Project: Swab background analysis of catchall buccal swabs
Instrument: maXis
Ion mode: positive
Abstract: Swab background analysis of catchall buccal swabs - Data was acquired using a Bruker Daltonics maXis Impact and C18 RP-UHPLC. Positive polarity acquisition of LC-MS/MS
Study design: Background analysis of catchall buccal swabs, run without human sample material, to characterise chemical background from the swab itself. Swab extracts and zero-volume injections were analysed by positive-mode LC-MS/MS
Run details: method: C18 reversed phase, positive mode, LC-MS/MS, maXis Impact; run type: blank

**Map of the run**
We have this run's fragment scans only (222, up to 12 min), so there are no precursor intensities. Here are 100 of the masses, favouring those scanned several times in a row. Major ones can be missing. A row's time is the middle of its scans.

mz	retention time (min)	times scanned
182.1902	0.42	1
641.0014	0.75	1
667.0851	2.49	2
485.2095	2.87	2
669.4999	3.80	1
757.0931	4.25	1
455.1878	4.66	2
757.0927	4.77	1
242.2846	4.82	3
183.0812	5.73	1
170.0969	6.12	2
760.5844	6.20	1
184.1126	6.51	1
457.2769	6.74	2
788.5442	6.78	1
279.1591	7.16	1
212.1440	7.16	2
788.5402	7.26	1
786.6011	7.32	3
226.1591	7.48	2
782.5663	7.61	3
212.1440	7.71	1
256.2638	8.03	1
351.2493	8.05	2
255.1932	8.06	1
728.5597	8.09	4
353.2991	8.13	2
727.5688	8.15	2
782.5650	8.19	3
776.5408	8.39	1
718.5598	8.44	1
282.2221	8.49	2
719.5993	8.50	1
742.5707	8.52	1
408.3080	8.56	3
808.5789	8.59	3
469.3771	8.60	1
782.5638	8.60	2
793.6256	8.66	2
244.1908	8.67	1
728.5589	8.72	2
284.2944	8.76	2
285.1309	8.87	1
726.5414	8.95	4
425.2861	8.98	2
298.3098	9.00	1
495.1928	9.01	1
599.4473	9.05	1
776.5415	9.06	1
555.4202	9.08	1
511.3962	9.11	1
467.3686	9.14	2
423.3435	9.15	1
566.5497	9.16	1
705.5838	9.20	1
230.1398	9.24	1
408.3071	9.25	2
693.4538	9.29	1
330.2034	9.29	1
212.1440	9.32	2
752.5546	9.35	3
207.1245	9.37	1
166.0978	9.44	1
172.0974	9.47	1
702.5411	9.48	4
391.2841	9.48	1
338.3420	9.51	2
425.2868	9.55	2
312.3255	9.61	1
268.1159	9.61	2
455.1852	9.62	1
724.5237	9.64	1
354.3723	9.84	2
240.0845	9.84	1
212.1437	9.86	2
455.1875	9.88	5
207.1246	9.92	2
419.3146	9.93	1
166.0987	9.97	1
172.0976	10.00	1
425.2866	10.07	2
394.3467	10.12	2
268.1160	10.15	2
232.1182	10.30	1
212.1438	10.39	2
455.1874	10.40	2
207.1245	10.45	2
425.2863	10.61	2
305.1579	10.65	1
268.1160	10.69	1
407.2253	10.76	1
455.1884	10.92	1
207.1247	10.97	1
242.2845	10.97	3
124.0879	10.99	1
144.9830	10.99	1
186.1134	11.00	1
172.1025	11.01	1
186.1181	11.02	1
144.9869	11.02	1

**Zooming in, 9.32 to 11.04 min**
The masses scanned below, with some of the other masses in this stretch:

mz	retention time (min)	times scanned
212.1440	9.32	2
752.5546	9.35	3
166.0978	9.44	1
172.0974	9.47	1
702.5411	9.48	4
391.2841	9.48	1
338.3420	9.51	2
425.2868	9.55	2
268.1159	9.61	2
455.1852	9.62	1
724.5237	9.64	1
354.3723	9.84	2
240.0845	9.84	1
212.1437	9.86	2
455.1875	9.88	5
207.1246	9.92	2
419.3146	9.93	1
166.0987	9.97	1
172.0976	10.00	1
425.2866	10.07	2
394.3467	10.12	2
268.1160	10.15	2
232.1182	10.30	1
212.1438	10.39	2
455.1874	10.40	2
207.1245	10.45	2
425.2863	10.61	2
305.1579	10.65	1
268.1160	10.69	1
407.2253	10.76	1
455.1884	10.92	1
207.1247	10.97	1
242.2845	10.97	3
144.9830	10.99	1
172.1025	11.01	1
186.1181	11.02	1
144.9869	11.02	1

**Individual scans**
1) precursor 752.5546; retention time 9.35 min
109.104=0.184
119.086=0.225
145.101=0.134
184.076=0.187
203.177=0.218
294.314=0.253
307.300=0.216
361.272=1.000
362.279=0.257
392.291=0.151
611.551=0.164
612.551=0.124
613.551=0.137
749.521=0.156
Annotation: Composition C43H79NO7P+; not identified further. (p = 0.96). Class: Glycerophospholipids.
Fragment ions: 119.086 C9H11+ | 145.101 C11H13+ | 184.076 C12H10NO+ | 294.314 C20H40N+ | 307.300 C21H39O+ | 361.272 C23H37O3+ | 362.279 C19H41NO3P+ | 611.551 C38H76O3P+

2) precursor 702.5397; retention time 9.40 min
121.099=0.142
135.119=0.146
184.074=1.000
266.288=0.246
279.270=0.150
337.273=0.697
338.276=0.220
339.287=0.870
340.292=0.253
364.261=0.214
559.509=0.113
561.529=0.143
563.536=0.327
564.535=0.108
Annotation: Composition C39H77NO7P+; not identified further. (p = 0.99). Class: Glycerophospholipids.
Fragment ions: 135.119 C10H15+ | 184.074 C5H15NO4P+ | 279.270 C19H35O+ | 337.273 C21H37O3+ | 339.287 C21H39O3+ | 559.509 C37H67O3+ | 561.529 C37H69O3+ | 564.535 C36H70NO3+

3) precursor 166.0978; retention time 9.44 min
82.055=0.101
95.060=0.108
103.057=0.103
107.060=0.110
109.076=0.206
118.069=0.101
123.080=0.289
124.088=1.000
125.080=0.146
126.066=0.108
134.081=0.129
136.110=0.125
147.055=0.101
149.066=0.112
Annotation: Likely formula C8H11N3O ([M+H]+, ion C8H12N3O+). (p = 0.73).
Chance of each structure for C8H11N3O [M+H]+: 9% CC(=O)Nc1cc(C)cc(N)n1 (in silico) | 3% CC(=O)Nc1ccc(C)c(N)n1 (in silico) | 3% CC(=O)Nc1nc(N)ccc1C (in silico) | 85% not listed
Fragment ions: 95.060 C5H7N2+ loss of C3H5NO | 107.060 C6H7N2+ loss of C2H5NO | 109.076 C6H9N2+ loss of C2H3NO | 124.088 C6H10N3+ loss of C2H2O | 126.066 C5H8N3O+ loss of C3H4

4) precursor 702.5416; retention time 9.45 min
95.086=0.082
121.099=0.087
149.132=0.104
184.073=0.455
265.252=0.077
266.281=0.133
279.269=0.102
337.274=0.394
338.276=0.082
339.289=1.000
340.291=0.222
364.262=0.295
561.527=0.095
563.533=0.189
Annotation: Composition C39H77NO7P+; not identified further. (p = 1.00). Class: Glycerophospholipids.
Fragment ions: 95.086 C7H11+ | 121.099 C9H13+ | 149.132 C11H17+ | 184.073 C5H15NO4P+ | 265.252 C18H33O+ | 279.269 C19H35O+ | 337.274 C21H37O3+ | 339.289 C21H39O3+ | 561.527 C37H69O3+

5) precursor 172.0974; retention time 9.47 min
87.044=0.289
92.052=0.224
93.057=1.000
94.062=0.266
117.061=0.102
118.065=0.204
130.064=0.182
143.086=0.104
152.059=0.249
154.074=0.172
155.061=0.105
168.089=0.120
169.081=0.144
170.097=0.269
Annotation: Tentative composition C8H14NO3+.

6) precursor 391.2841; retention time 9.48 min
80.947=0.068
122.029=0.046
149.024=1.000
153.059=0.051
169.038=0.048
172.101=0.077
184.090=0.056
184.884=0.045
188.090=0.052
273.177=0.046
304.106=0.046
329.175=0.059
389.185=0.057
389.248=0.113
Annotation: Tentatively Dioctyl Phthalate, CCCCCCCCOC(=O)c1ccccc1C(=O)OCCCCCCCC or a related isomer (C24H38O4, [M+H]+). (p = 0.56).
Fragment ions: 149.024 C8H5O3+

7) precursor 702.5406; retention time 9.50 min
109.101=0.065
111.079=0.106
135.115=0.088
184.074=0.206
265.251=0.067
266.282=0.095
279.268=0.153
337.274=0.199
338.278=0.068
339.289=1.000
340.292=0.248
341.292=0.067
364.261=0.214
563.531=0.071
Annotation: Composition C39H77NO7P+; not identified further. (p = 1.00). Class: Glycerophospholipids.
Fragment ions: 109.101 C8H13+ | 111.079 C7H11O+ | 135.115 C10H15+ | 265.251 C18H33O+ | 266.282 C18H36N+ | 279.268 C19H35O+ | 337.274 C21H37O3+ | 339.289 C21H39O3+

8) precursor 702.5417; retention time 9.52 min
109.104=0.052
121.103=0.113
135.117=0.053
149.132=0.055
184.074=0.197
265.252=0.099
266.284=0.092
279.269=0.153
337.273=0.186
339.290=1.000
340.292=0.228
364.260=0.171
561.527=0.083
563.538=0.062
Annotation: Composition C39H77NO7P+; not identified further. (p = 1.00). Class: Glycerophospholipids.
Fragment ions: 121.103 C9H13+ | 135.117 C10H15+ | 149.132 C11H17+ | 265.252 C18H33O+ | 266.284 C18H36N+ | 279.269 C19H35O+ | 337.273 C21H37O3+ | 339.290 C21H39O3+ | 364.260 C18H39NO4P+ | 561.527 C37H69O3+

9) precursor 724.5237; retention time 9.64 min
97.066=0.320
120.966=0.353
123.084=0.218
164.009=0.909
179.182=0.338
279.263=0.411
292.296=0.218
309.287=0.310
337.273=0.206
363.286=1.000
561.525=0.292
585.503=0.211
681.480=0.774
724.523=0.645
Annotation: Tentatively the lipid PE O-34:2 (C39H76NO7P, [M+Na]+). (p = 0.58).
Fragment ions: 97.066 C6H9O+ | 179.182 C13H23+ | 279.263 C17H36NaO+ | 292.296 C18H39NNa+ | 681.480 C37H71NaO7P+ loss of C2H5N | 724.523 C39H76NNaO7P+ (precursor)

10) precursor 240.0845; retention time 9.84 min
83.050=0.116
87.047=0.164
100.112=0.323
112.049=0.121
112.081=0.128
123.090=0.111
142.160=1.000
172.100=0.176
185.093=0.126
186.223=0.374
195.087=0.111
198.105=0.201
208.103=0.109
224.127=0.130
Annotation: Small ions: 100.112 C6H14N+.

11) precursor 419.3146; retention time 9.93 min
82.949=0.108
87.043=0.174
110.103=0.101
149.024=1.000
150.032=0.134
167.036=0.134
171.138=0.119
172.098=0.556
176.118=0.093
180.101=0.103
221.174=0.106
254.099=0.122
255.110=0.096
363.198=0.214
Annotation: Tentative composition C26H43O4+. (p = 0.68). Class: Benzene and substituted derivatives.
Fragment ions: 87.043 C4H7O2+ | 149.024 C8H5O3+ | 167.036 C8H7O4+ | 171.138 C10H19O2+ | 221.174 C11H25O4+

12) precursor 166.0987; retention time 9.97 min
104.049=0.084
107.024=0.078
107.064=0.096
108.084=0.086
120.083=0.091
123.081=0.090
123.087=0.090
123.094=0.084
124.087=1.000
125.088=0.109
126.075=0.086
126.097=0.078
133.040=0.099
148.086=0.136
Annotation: Tentative composition C8H12N3O+. A better scan would help confirm this. (p = 0.69).
Fragment ions: 104.049 C7H6N+ loss of CH6N2O | 107.024 C5H3N2O+ loss of C3H9N | 124.087 C6H10N3+ loss of C2H2O | 148.086 C8H10N3+ loss of H2O

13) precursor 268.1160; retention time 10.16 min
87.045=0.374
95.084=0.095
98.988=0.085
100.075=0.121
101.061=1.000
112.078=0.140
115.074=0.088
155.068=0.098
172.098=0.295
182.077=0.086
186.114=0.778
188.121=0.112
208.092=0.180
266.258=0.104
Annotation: Small ions: 112.078 C6H10NO+, 87.045 C4H7O2+. Ranked ion formulas (unconfirmed): C13H18NO5+ 0.43.

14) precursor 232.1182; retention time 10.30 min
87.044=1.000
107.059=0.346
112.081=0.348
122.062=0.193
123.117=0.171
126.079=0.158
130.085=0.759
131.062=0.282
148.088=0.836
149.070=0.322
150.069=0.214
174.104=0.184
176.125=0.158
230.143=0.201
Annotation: Tentative composition C10H18NO5+. A better scan would help confirm this.

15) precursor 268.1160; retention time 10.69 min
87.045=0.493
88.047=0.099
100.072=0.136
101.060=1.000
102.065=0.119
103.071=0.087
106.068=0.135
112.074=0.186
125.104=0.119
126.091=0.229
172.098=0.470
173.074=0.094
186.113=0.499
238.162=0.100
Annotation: Small ions: 87.045 C4H7O2+. Ranked ion formulas (unconfirmed): C13H18NO5+ 0.37.

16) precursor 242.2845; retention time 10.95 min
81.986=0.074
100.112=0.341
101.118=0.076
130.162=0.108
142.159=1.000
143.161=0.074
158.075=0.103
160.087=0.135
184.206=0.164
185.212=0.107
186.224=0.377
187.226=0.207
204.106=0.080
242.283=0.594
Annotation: Composition C16H36N+; not identified further. (p = 0.99). Class: Organonitrogen compounds.
Fragment ions: 100.112 C6H14N+ | 142.159 C9H20N+ | 184.206 C12H26N+ loss of C4H10 | 186.224 C12H28N+ loss of C4H8 | 242.283 C16H36N+ (precursor)

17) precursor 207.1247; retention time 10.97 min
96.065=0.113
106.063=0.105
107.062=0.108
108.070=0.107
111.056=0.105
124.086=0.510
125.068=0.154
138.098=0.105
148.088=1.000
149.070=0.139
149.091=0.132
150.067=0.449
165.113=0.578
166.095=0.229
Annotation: Tentative composition C10H15N4O+. This ion alone may not settle the call. (p = 0.74).
Fragment ions: 107.062 C6H7N2+ | 111.056 C5H7N2O+ loss of C5H8N2 | 124.086 C6H10N3+ loss of C4H5NO | 149.070 C8H9N2O+ loss of C2H6N2 | 150.067 C7H8N3O+ loss of C3H7N | 165.113 C8H13N4+ loss of C2H2O

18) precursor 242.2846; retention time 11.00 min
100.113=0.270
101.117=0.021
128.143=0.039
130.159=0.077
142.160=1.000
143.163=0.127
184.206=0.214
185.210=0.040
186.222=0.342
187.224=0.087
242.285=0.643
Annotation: Tetrabutylammonium, CCCC[N+](CCCC)(CCCC)CCCC or a close isomer (C16H36N, [M]+). (p = 0.96).
Chance of each structure for C16H36N [M]+: 48% Tetrabutylammonium, CCCC[N+](CCCC)(CCCC)CCCC | 52% not listed
Fragment ions: 100.113 C6H14N+ | 130.159 C8H20N+ | 142.160 C9H20N+ | 184.206 C12H26N+ loss of C4H10 | 186.222 C12H28N+ loss of C4H8 | 242.285 C16H36N+ (precursor)

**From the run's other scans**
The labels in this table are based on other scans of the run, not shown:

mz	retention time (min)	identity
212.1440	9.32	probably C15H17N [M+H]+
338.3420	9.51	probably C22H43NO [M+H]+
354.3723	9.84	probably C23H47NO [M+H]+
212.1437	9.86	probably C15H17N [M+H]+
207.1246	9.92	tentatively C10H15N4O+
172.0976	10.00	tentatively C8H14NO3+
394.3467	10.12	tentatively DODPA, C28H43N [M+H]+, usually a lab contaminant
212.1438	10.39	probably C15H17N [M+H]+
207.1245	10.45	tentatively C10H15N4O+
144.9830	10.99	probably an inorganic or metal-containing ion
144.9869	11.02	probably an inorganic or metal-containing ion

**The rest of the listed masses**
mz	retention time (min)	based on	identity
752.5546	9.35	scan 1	C43H79NO7P+
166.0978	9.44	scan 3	probably C8H11N3O [M+H]+
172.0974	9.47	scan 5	tentatively C8H14NO3+
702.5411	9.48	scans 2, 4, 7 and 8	C39H77NO7P+
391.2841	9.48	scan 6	tentatively Dioctyl Phthalate or an isomer, C24H38O4 [M+H]+, usually a lab contaminant
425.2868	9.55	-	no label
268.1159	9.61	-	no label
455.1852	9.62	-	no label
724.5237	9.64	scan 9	tentatively PE O-34:2, C39H76NO7P [M+Na]+
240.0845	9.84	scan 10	no label
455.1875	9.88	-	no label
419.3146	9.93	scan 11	tentatively C26H43O4+
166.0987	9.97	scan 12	tentatively C8H12N3O+
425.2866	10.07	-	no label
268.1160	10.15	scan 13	no label
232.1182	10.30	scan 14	tentatively C10H18NO5+
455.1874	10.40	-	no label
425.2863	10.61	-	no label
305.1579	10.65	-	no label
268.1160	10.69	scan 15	no label
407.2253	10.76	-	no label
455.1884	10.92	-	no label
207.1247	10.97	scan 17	tentatively C10H15N4O+
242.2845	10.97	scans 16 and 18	Tetrabutylammonium or an isomer, C16H36N [M]+, usually a lab contaminant
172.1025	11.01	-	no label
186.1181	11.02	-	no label